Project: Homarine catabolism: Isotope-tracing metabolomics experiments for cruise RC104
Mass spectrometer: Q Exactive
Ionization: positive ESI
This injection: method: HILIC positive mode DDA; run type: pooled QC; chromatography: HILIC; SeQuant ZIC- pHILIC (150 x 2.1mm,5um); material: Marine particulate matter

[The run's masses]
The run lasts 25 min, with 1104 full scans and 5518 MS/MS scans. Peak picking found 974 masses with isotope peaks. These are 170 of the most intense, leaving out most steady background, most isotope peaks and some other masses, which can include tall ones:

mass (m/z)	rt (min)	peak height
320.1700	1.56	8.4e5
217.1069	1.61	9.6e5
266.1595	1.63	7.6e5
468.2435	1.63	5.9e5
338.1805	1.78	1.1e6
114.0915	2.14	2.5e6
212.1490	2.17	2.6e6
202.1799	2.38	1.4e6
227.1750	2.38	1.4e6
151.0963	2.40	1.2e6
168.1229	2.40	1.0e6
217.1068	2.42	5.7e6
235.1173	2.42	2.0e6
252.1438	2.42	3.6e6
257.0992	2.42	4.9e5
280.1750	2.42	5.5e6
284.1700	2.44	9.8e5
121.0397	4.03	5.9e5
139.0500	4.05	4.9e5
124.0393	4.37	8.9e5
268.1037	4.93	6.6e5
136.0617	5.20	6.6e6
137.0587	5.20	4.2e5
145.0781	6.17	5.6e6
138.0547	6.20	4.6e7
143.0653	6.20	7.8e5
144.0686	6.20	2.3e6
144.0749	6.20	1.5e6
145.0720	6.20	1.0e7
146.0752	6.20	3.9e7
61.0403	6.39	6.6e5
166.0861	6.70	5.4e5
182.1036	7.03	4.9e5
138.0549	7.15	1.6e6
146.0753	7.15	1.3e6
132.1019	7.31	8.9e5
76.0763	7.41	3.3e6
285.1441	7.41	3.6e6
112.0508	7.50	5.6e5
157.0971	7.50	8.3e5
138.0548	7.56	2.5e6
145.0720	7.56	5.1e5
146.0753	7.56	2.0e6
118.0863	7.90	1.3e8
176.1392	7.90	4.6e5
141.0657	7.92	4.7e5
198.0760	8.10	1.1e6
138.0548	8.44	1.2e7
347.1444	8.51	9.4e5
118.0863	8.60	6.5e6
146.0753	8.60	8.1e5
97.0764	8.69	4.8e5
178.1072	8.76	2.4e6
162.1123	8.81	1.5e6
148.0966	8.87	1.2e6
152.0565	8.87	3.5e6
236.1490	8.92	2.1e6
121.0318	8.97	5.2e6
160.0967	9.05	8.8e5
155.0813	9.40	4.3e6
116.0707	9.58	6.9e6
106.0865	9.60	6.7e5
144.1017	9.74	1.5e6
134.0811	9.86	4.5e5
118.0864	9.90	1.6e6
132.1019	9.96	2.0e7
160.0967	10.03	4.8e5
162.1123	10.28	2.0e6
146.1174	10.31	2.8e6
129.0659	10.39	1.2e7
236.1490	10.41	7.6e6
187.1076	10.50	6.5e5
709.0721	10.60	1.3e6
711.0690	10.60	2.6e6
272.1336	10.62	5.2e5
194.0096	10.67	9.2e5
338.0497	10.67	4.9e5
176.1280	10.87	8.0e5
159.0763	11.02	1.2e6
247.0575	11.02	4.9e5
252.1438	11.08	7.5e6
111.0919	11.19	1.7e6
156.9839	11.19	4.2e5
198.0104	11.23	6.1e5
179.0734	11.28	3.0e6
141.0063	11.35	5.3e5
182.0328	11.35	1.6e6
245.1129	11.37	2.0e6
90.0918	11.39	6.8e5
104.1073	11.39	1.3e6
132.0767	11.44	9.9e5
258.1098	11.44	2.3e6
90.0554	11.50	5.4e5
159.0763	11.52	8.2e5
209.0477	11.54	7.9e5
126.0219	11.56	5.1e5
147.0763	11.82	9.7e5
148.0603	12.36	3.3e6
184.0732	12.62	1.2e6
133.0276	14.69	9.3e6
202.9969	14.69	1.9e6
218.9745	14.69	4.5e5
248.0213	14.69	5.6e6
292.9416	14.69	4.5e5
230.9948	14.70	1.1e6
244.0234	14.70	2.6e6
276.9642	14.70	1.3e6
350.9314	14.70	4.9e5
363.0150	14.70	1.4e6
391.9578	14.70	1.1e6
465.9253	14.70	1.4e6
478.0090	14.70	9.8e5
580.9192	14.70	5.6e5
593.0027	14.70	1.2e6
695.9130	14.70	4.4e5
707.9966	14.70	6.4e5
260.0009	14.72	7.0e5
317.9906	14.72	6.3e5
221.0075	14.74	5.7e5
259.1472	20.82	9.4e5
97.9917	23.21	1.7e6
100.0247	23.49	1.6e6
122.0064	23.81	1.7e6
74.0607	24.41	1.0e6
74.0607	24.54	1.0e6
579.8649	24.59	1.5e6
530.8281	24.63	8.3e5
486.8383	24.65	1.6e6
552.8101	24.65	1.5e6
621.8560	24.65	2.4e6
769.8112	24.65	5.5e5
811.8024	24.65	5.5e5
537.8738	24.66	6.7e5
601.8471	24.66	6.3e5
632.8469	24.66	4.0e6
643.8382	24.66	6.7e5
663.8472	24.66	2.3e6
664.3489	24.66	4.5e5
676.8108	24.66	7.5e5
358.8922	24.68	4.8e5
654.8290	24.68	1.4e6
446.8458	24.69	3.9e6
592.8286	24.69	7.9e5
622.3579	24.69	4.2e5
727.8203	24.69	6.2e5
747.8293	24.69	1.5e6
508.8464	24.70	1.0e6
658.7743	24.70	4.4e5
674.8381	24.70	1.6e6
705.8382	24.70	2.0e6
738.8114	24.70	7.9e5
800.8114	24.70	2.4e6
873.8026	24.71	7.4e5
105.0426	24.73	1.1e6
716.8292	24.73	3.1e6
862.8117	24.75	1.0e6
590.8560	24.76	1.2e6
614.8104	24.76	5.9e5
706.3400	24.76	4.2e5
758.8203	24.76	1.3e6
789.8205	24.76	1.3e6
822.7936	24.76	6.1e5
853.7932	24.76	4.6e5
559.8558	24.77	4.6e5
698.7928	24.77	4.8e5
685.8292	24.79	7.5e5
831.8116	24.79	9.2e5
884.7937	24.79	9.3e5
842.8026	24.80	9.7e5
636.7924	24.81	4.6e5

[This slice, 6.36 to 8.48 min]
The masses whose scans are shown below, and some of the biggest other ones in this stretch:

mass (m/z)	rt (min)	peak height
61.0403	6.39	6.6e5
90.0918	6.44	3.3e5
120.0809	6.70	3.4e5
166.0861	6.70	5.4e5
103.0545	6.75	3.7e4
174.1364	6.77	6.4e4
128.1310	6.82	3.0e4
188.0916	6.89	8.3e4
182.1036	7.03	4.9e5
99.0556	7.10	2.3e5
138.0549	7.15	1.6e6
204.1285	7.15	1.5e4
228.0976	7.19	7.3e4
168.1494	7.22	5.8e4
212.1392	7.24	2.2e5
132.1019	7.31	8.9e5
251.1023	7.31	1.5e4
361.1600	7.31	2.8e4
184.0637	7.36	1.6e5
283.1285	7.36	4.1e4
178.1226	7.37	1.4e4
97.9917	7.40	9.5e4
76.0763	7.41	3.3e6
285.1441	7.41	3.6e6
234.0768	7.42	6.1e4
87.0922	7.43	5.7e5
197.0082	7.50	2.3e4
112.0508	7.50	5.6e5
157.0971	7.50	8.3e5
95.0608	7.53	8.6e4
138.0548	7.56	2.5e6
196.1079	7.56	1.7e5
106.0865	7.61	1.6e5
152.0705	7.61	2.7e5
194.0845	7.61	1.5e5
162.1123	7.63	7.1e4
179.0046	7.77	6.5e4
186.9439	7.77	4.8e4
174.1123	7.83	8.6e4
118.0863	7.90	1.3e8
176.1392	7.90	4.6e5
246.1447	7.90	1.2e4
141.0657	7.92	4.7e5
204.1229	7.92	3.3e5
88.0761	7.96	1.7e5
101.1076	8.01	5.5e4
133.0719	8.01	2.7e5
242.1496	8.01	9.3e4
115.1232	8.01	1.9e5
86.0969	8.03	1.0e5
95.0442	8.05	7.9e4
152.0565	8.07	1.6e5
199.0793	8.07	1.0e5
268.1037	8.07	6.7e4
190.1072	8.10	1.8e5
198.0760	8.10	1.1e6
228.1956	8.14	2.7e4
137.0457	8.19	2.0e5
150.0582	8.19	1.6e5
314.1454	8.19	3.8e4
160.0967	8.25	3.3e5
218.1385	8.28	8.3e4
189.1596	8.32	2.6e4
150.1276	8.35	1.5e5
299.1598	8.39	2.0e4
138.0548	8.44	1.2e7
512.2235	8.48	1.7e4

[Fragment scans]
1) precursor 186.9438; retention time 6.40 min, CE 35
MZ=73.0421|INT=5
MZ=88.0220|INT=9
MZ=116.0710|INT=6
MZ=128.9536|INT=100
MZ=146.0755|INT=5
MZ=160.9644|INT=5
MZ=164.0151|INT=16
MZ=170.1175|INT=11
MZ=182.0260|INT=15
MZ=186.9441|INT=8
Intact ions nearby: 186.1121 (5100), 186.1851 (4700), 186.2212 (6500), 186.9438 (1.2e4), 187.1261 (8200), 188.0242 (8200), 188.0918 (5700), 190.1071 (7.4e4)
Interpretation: Likely inorganic or metal-containing ion. A better scan would help confirm this. Confidence 0.78.

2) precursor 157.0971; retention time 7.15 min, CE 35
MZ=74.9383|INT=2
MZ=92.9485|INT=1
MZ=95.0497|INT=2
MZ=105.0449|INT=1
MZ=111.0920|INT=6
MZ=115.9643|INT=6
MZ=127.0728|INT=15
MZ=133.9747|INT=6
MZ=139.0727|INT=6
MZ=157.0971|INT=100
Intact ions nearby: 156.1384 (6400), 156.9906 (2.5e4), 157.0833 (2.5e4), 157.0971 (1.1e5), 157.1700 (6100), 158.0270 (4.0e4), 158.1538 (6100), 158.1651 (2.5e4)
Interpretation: Tentative composition C7H13N2O2+.

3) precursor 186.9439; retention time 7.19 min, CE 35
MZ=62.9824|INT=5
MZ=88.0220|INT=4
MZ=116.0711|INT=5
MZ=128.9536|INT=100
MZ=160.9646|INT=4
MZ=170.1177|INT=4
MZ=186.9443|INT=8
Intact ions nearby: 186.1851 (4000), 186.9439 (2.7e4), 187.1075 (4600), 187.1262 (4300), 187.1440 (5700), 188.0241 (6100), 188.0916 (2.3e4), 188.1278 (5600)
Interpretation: Likely inorganic or metal-containing ion. Confidence 0.80.

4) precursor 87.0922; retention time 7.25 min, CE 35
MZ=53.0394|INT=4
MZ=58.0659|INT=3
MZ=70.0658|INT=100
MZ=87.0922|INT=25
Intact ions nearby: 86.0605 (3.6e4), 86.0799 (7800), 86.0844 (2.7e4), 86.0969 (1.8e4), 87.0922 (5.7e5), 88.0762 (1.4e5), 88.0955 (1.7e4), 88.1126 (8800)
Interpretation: C4H11N2+; most likely C4H10N2 as [M+H]+. No structure assigned. Confidence 0.87.
Annotated peaks:
87.0922 C4H11N2+ precursor
70.0658 C4H8N+

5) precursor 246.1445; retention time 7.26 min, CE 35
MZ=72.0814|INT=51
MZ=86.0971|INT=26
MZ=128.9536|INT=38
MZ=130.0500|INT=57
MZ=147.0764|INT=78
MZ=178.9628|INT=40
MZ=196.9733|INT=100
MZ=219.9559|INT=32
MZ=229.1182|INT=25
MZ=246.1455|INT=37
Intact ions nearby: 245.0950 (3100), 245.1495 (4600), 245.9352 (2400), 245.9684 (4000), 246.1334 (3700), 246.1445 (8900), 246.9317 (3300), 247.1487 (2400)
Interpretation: Tentative composition C10H20N3O4+. The spectrum may be mixed.

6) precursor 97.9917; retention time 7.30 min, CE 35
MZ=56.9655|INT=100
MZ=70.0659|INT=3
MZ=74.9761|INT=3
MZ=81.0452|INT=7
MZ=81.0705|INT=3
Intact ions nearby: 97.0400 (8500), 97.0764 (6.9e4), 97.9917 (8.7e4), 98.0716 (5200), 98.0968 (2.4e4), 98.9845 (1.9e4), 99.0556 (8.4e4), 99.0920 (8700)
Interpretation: Likely inorganic or metal-containing ion. Confidence 0.80.

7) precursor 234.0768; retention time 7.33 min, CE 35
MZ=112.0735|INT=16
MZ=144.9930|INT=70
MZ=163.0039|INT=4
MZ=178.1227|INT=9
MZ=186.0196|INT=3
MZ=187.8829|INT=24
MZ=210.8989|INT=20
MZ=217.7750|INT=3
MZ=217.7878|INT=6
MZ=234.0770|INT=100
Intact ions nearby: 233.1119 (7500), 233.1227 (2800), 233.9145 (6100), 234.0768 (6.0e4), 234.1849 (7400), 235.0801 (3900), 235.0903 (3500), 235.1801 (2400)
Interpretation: [M+Na]+ of C7H17NO4S; best candidate, uncertain: C[N+](C)(CCO)CCCS(=O)(=O)[O-]. Confidence 0.53. Class: Organic sulfonic acids and derivatives.
Annotated peaks:
234.0770 C7H17NNaO4S+ precursor
163.0039 C3H8NaO4S+
144.9930 C3H6NaO3S+
112.0735 C4H11NNaO+
Chance of each structure for C7H17NO4S [M+Na]+:
C[N+](C)(CCO)CCCS(=O)(=O)[O-] (0.53)
not listed (0.47)

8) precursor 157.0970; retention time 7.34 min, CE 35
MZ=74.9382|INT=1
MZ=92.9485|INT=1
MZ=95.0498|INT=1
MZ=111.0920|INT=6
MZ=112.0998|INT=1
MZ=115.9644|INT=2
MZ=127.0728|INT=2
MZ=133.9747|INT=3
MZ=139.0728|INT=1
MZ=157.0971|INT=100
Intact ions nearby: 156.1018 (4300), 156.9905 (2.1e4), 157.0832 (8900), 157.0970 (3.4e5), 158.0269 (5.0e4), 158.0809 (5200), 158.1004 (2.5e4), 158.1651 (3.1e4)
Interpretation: Tentative composition C7H13N2O2+.

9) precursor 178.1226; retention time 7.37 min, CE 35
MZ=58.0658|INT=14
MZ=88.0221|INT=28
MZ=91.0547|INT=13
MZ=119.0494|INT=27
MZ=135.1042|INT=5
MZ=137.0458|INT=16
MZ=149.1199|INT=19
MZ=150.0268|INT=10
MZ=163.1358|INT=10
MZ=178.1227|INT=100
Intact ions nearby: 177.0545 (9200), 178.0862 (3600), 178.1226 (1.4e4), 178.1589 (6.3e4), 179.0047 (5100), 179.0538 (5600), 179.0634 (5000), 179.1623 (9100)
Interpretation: Tentative composition C11H16NO+. This spectrum alone may not be enough to confirm it. Confidence 0.84. The spectrum may be mixed.
Annotated peaks:
178.1227 C11H16NO+ precursor
149.1199 C10H15N+•
135.1042 C9H13N+•
119.0494 C8H7O+
91.0547 C7H7+
58.0658 C3H8N+
Chance of each structure for C11H16NO [M]+:
trimethyl(phenacyl)azanium, C[N+](C)(C)CC(=O)c1ccccc1 (0.28)
(2-formylphenyl)methyl-trimethylazanium, C[N+](C)(C)Cc1ccccc1C=O (0.17)
(3-formylphenyl)methyl-trimethylazanium, C[N+](C)(C)Cc1cccc(C=O)c1 (0.05)
[(E)-2-(4-hydroxyphenyl)ethenyl]-trimethylazanium, C[N+](C)(C)C=Cc1ccc(O)cc1 (0.04)
not listed (0.46)

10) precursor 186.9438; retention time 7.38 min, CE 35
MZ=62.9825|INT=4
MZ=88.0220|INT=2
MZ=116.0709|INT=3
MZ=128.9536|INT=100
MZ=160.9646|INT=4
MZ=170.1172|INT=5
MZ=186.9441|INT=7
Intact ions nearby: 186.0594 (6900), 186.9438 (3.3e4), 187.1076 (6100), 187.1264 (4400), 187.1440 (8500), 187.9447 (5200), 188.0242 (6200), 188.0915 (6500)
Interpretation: Likely inorganic or metal-containing ion. Confidence 0.80.

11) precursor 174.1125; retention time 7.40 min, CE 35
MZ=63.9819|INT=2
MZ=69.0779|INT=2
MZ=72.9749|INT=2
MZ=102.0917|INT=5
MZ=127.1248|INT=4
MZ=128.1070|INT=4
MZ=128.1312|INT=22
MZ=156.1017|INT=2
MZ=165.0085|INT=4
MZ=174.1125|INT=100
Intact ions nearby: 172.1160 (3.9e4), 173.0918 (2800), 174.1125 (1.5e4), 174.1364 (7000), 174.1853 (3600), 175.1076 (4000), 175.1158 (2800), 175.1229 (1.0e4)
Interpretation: The ion is C8H16NO3+. A better scan would help confirm this.

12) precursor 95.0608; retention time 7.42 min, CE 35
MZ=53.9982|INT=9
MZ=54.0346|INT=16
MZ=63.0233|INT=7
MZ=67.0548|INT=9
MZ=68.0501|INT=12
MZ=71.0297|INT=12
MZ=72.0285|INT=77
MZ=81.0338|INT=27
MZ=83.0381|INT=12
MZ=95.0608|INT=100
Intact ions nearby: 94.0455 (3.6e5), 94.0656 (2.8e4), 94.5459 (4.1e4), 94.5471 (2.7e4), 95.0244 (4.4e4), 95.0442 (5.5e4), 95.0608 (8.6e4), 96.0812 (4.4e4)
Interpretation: Small ions: 68.0501 C4H6N+, 67.0548 C5H7+, 63.0233 C5H3+. No formula scored well. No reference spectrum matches. The spectrum may be mixed.

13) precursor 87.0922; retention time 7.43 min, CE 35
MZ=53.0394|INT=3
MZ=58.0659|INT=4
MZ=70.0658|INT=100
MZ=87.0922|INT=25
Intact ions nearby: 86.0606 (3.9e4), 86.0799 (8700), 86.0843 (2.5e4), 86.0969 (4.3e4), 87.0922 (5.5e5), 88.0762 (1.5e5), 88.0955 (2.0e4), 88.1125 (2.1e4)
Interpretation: C4H11N2+; most likely C4H10N2 as [M+H]+. No structure assigned. Confidence 0.85.
Annotated peaks:
87.0922 C4H11N2+ precursor
70.0658 C4H8N+
Chance of each structure for C4H10N2 [M+H]+:
2-methylprop-1-ene-1,1-diamine, CC(C)=C(N)N (0.11)
1-imino-2-methylpropan-2-amine, CC(C)(N)C=N (0.04)
but-3-ene-1,1-diamine, C=CCC(N)N (0.04)
2-(methylideneamino)propan-2-amine, C=NC(C)(C)N (0.04)
pyrrolidin-3-amine, NC1CCNC1 (0.03)
not listed (0.74)

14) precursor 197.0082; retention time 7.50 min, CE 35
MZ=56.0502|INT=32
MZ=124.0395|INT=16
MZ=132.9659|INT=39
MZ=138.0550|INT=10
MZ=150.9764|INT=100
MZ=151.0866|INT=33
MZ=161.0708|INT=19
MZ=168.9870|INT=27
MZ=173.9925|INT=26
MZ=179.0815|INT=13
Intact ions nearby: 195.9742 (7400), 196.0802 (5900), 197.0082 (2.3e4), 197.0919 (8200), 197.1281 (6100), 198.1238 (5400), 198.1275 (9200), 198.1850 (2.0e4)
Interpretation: Likely inorganic or metal-containing ion. A better scan would help confirm this. Confidence 0.78.

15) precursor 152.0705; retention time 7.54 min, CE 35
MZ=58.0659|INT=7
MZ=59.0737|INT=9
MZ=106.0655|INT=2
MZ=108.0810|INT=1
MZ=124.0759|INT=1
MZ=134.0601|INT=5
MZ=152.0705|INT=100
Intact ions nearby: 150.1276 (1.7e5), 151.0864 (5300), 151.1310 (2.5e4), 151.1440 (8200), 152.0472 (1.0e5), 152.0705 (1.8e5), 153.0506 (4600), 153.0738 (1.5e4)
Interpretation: C8H10NO2+; most likely C8H9NO2 as [M+H]+. No structure assigned.

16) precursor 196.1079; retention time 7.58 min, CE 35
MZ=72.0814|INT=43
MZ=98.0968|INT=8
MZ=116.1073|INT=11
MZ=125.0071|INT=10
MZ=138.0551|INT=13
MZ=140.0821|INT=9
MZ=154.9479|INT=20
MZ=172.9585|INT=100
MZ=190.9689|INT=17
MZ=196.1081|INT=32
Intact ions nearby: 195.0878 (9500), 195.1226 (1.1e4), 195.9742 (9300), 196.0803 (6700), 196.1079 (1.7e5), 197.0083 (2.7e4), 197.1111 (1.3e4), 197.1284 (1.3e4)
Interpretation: Small ions: 140.0821 C6H10N3O+, 138.0551 C7H8NO2+, 116.1073 C6H14NO+, 98.0968 C6H12N+. No formula scored well. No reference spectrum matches.

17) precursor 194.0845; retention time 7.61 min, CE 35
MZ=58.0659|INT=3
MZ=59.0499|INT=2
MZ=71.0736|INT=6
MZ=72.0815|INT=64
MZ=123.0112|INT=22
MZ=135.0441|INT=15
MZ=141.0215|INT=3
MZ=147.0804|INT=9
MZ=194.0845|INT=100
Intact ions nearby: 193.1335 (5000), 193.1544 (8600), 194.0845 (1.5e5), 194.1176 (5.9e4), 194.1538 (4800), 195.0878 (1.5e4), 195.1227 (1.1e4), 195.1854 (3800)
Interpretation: Tentative composition C7H16NO3S+. Confidence 0.77.
Annotated peaks:
194.0845 C7H16NO3S+ precursor
123.0112 C3H7O3S+
72.0815 C4H10N+
58.0659 C3H8N+

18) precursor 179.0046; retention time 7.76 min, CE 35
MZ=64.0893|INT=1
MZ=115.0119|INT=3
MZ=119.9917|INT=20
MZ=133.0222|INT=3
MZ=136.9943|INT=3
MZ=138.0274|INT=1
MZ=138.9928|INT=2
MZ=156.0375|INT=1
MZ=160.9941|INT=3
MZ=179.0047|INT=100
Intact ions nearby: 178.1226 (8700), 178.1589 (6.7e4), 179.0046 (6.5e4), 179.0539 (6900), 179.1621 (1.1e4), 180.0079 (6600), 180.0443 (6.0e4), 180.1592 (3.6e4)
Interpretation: Precursor loses H2O to 160.9941, C2H2O to 136.9943. No formula scored well. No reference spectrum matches.

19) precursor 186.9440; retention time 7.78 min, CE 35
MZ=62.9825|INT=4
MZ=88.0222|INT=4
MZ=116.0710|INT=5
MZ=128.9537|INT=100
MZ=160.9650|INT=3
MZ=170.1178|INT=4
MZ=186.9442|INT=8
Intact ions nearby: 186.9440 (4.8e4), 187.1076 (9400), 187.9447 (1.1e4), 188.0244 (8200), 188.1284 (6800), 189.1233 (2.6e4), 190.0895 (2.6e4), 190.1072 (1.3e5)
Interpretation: Likely inorganic or metal-containing ion. Confidence 0.80.

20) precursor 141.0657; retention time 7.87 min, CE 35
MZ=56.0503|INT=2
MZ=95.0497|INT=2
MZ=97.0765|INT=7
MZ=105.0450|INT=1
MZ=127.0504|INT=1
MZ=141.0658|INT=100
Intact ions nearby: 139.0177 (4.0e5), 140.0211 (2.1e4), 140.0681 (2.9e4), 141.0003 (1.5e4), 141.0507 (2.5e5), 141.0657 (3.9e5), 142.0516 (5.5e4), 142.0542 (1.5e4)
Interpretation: C6H9N2O2+; most likely C6H8N2O2 as [M+H]+. No structure assigned. Confidence 0.82.
Annotated peaks:
141.0658 C6H9N2O2+ precursor
127.0504 C5H7N2O2+
105.0450 C6H5N2+
97.0765 C5H9N2+
56.0503 C3H6N+

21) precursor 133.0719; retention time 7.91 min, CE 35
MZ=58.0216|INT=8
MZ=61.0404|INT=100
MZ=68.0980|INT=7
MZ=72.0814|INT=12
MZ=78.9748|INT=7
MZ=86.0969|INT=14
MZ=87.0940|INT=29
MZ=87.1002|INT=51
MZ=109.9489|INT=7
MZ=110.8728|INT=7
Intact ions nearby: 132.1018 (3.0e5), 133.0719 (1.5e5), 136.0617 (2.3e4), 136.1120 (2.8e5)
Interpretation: C3H9N4O2+; most likely C3H8N4O2 as [M+H]+. No structure assigned.

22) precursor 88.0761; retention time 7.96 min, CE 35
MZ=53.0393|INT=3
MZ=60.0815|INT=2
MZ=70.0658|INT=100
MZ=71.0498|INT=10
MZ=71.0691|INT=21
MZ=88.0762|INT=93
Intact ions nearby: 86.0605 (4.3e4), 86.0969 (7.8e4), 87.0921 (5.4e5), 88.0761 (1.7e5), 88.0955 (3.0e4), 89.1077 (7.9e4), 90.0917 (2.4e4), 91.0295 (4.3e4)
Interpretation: Precursor loses NH3 to 71.0498, H2O to 70.0658. No formula scored well. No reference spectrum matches.

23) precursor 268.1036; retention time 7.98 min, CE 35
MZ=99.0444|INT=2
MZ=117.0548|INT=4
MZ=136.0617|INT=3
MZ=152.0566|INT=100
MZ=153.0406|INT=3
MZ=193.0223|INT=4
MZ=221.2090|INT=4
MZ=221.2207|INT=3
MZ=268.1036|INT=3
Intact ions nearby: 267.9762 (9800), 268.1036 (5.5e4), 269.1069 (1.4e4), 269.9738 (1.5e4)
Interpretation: [M+H]+ of C10H13N5O4; best candidate, uncertain: 2'-Deoxyguanosine, N=c1nc(O)c2ncn(C3CC(O)C(CO)O3)c2[nH]1. Confidence 0.57. Class: Purine nucleosides.
Annotated peaks:
268.1036 C10H14N5O4+ precursor
152.0566 C5H6N5O+
Chance of each structure for C10H13N5O4 [M+H]+:
2'-Deoxyguanosine, N=c1nc(O)c2ncn(C3CC(O)C(CO)O3)c2[nH]1 (0.57)
not listed (0.43)

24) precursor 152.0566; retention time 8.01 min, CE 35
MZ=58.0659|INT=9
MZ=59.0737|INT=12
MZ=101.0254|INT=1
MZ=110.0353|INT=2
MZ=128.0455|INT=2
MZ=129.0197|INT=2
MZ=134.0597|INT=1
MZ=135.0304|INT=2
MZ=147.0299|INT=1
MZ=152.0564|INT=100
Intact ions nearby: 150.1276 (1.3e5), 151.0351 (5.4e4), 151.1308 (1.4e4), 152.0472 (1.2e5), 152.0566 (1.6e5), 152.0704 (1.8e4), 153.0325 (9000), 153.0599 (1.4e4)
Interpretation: Precursor loses NH3 to 135.0304. Small ions: 135.0304 C5H3N4O+, 110.0353 C4H4N3O+. No formula scored well. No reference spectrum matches.

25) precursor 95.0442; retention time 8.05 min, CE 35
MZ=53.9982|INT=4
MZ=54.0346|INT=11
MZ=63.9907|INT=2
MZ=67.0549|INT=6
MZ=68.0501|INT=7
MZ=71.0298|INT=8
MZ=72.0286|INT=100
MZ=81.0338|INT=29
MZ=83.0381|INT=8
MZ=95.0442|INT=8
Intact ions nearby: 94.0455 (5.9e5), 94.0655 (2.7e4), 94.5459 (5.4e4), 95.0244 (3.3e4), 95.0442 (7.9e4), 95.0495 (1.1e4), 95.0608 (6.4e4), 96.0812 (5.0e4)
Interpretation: No formula scored well. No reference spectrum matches. The spectrum may be mixed.

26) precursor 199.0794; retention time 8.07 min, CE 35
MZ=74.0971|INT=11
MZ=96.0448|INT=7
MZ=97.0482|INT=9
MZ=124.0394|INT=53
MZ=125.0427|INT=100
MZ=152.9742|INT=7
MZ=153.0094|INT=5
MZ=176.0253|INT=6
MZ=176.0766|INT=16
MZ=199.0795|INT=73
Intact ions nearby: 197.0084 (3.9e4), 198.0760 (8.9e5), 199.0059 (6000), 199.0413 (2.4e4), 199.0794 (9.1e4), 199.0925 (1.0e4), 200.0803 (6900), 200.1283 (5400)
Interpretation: The ion is C9H12NO4+. What was isolated is the M+1 isotope of that ion.

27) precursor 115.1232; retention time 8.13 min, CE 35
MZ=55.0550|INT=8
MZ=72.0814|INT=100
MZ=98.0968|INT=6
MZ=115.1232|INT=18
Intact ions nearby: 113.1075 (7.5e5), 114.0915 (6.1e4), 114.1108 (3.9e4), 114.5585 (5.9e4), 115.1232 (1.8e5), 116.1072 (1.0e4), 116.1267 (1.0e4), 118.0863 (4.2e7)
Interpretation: C6H15N2+; most likely C6H14N2 as [M+H]+. No structure assigned. Confidence 0.74.
Annotated peaks:
115.1232 C6H15N2+ precursor
98.0968 C6H12N+
72.0814 C4H10N+
55.0550 C4H7+
Chance of each structure for C6H14N2 [M+H]+:
2,4,5-trimethylimidazolidine, CC1NC(C)C(C)N1 (0.05)
2-methyl-1,3-diazepane, CC1NCCCCN1 (0.04)
N'-ethenylbutane-1,4-diamine, C=CNCCCCN (0.04)
2-(aziridin-1-yl)-2-methylpropan-1-amine, CC(C)(CN)N1CC1 (0.03)
not listed (0.84)

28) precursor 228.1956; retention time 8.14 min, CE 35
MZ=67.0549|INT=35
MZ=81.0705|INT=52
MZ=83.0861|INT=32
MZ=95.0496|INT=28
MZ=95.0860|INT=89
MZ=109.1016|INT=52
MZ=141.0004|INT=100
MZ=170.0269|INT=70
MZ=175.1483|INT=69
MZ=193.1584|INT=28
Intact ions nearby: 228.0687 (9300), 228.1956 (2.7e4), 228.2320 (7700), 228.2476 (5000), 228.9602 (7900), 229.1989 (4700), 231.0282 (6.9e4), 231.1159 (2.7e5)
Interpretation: The ion is C13H26NO2+. Confidence 1.00.
Annotated peaks:
193.1584 C13H21O+
175.1483 C13H19+
109.1016 C8H13+
95.0860 C7H11+
95.0496 C6H7O+
83.0861 C6H11+
81.0705 C6H9+
67.0549 C5H7+

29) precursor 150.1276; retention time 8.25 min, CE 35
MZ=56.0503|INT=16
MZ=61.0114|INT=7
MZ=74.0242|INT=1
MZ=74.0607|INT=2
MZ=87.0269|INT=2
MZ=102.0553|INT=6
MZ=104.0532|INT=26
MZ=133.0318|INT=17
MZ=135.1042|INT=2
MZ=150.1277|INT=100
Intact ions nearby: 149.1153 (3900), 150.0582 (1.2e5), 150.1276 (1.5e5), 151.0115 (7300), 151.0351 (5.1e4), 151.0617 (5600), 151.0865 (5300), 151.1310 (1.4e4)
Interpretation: Tentative composition C10H16N+.

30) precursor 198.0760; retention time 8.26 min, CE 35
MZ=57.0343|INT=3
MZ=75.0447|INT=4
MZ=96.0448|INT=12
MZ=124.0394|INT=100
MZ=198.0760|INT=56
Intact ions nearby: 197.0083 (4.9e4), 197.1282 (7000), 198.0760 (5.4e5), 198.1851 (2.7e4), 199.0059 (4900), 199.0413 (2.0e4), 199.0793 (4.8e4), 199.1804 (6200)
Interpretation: C9H12NO4+; most likely C9H11NO4 as [M+H]+. No structure assigned. Confidence 0.72.
Annotated peaks:
198.0760 C9H12NO4+ precursor
124.0394 C6H6NO2+
96.0448 C5H6NO+
Chance of each structure for C9H11NO4 [M+H]+:
2,3-dihydroxypropyl pyridine-2-carboxylate, O=C(OCC(O)CO)c1ccccn1 (0.40)
not listed (0.60)

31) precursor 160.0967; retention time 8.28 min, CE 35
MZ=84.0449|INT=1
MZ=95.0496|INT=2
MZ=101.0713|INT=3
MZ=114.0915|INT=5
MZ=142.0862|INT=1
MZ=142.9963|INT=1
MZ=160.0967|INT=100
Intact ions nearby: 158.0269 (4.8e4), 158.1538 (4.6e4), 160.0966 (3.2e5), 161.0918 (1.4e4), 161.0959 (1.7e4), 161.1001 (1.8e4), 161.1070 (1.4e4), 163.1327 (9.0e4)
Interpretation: C7H14NO3+; most likely C7H13NO3 as [M+H]+. No structure assigned. Confidence 0.89.
Annotated peaks:
160.0967 C7H14NO3+ precursor
142.0862 C7H12NO2+
114.0915 C6H12NO+
95.0496 C6H7O+
84.0449 C4H6NO+

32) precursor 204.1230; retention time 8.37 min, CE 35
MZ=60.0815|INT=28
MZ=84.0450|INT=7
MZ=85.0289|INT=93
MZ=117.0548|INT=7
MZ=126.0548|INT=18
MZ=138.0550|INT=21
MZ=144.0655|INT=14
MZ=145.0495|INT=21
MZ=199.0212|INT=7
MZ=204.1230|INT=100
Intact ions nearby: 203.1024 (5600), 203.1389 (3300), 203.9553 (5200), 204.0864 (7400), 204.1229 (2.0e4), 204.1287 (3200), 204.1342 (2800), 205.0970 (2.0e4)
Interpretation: [M]+ of C9H18NO4; a weak lead is Acetylcarnitine, CC(=O)OC(CC(=O)O)C[N+](C)(C)C or something close to it. Confidence 0.56.
Annotated peaks:
204.1230 C9H18NO4+ precursor
145.0495 C6H9O4+
144.0655 C6H10NO3+
138.0550 C7H8NO2+
126.0548 C6H8NO2+
117.0548 C5H9O3+
85.0289 C4H5O2+
84.0450 C4H6NO+
60.0815 C3H10N+

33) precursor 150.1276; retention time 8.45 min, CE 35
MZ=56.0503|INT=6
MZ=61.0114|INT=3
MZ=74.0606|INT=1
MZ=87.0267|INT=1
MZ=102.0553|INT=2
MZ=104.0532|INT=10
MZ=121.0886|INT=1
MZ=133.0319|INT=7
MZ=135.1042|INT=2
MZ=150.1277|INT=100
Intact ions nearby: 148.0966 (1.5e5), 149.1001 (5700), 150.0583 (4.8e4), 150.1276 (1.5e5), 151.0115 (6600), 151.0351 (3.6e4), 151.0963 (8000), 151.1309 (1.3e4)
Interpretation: Tentative composition C10H16N+.

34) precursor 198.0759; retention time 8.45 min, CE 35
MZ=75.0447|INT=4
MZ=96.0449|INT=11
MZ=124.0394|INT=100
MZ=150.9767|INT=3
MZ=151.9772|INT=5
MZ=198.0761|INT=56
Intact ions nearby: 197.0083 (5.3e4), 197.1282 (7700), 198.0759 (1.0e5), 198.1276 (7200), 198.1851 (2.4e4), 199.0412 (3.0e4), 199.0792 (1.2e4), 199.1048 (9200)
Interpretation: C9H12NO4+; most likely C9H11NO4 as [M+H]+. No structure assigned. Confidence 0.71.
Annotated peaks:
198.0761 C9H12NO4+ precursor
124.0394 C6H6NO2+
96.0449 C5H6NO+
Chance of each structure for C9H11NO4 [M+H]+:
2,3-dihydroxypropyl pyridine-2-carboxylate, O=C(OCC(O)CO)c1ccccn1 (0.40)
not listed (0.60)

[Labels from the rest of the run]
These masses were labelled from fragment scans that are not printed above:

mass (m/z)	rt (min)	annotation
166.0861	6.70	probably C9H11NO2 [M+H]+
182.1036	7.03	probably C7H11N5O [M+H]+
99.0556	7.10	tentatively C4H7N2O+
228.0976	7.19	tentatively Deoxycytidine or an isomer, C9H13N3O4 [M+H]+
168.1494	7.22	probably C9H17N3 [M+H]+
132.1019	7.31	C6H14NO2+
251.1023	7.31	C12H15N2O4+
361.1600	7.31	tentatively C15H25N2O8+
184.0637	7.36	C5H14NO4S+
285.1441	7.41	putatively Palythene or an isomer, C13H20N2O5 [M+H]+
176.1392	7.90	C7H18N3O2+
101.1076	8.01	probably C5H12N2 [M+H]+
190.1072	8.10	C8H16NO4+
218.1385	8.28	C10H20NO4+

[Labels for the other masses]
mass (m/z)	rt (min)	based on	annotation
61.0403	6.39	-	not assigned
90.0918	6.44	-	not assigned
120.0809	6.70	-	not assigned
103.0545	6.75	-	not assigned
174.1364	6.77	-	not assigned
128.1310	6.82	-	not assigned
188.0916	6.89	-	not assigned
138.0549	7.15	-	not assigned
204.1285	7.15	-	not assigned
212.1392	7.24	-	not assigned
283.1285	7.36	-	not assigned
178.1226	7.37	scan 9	tentatively C11H16NO+ (the spectrum may be mixed)
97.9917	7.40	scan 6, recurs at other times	probably an inorganic or metal-containing ion (perhaps background, or a peak's tail)
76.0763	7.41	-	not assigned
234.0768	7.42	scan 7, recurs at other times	tentatively C[N+](C)(CCO)CCCS(=O)(=O)[O-], C7H17NO4S [M+Na]+, usually a lab contaminant (perhaps background, or a peak's tail)
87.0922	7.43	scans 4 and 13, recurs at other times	probably C4H10N2 [M+H]+ (perhaps background, or a peak's tail)
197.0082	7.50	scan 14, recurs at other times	probably an inorganic or metal-containing ion (perhaps background, or a peak's tail)
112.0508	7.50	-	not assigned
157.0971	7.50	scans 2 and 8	tentatively C7H13N2O2+
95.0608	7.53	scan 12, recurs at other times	not assigned (perhaps background, or a peak's tail)
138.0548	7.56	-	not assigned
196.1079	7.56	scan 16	not assigned
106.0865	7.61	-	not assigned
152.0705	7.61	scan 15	probably C8H9NO2 [M+H]+
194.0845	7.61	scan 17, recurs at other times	tentatively C7H16NO3S+ (perhaps background, or a peak's tail)
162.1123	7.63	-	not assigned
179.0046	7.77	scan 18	not assigned
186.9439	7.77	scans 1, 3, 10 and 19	probably an inorganic or metal-containing ion
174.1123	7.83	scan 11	probably C8H16NO3+
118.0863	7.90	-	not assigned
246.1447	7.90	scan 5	tentatively C10H20N3O4+ (the spectrum may be mixed)
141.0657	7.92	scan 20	probably C6H8N2O2 [M+H]+
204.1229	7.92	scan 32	tentatively Acetylcarnitine or an isomer, C9H18NO4 [M]+
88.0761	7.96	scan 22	not assigned
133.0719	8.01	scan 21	probably C3H8N4O2 [M+H]+
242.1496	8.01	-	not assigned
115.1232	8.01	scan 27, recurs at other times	probably C6H14N2 [M+H]+ (perhaps background, or a peak's tail)
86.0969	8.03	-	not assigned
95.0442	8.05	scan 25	not assigned
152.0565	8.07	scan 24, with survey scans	probably an isotope peak of 150.0582
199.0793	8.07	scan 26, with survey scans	probably an isotope peak of 198.0760
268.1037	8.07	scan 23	tentatively 2'-Deoxyguanosine, C10H13N5O4 [M+H]+
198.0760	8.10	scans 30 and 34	probably C9H11NO4 [M+H]+
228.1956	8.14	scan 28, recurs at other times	C13H26NO2+ (perhaps background, or a peak's tail)
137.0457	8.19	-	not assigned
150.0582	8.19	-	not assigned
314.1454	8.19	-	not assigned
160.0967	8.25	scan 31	probably C7H13NO3 [M+H]+
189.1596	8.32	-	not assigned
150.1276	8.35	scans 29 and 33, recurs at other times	tentatively C10H16N+ (perhaps background, or a peak's tail)
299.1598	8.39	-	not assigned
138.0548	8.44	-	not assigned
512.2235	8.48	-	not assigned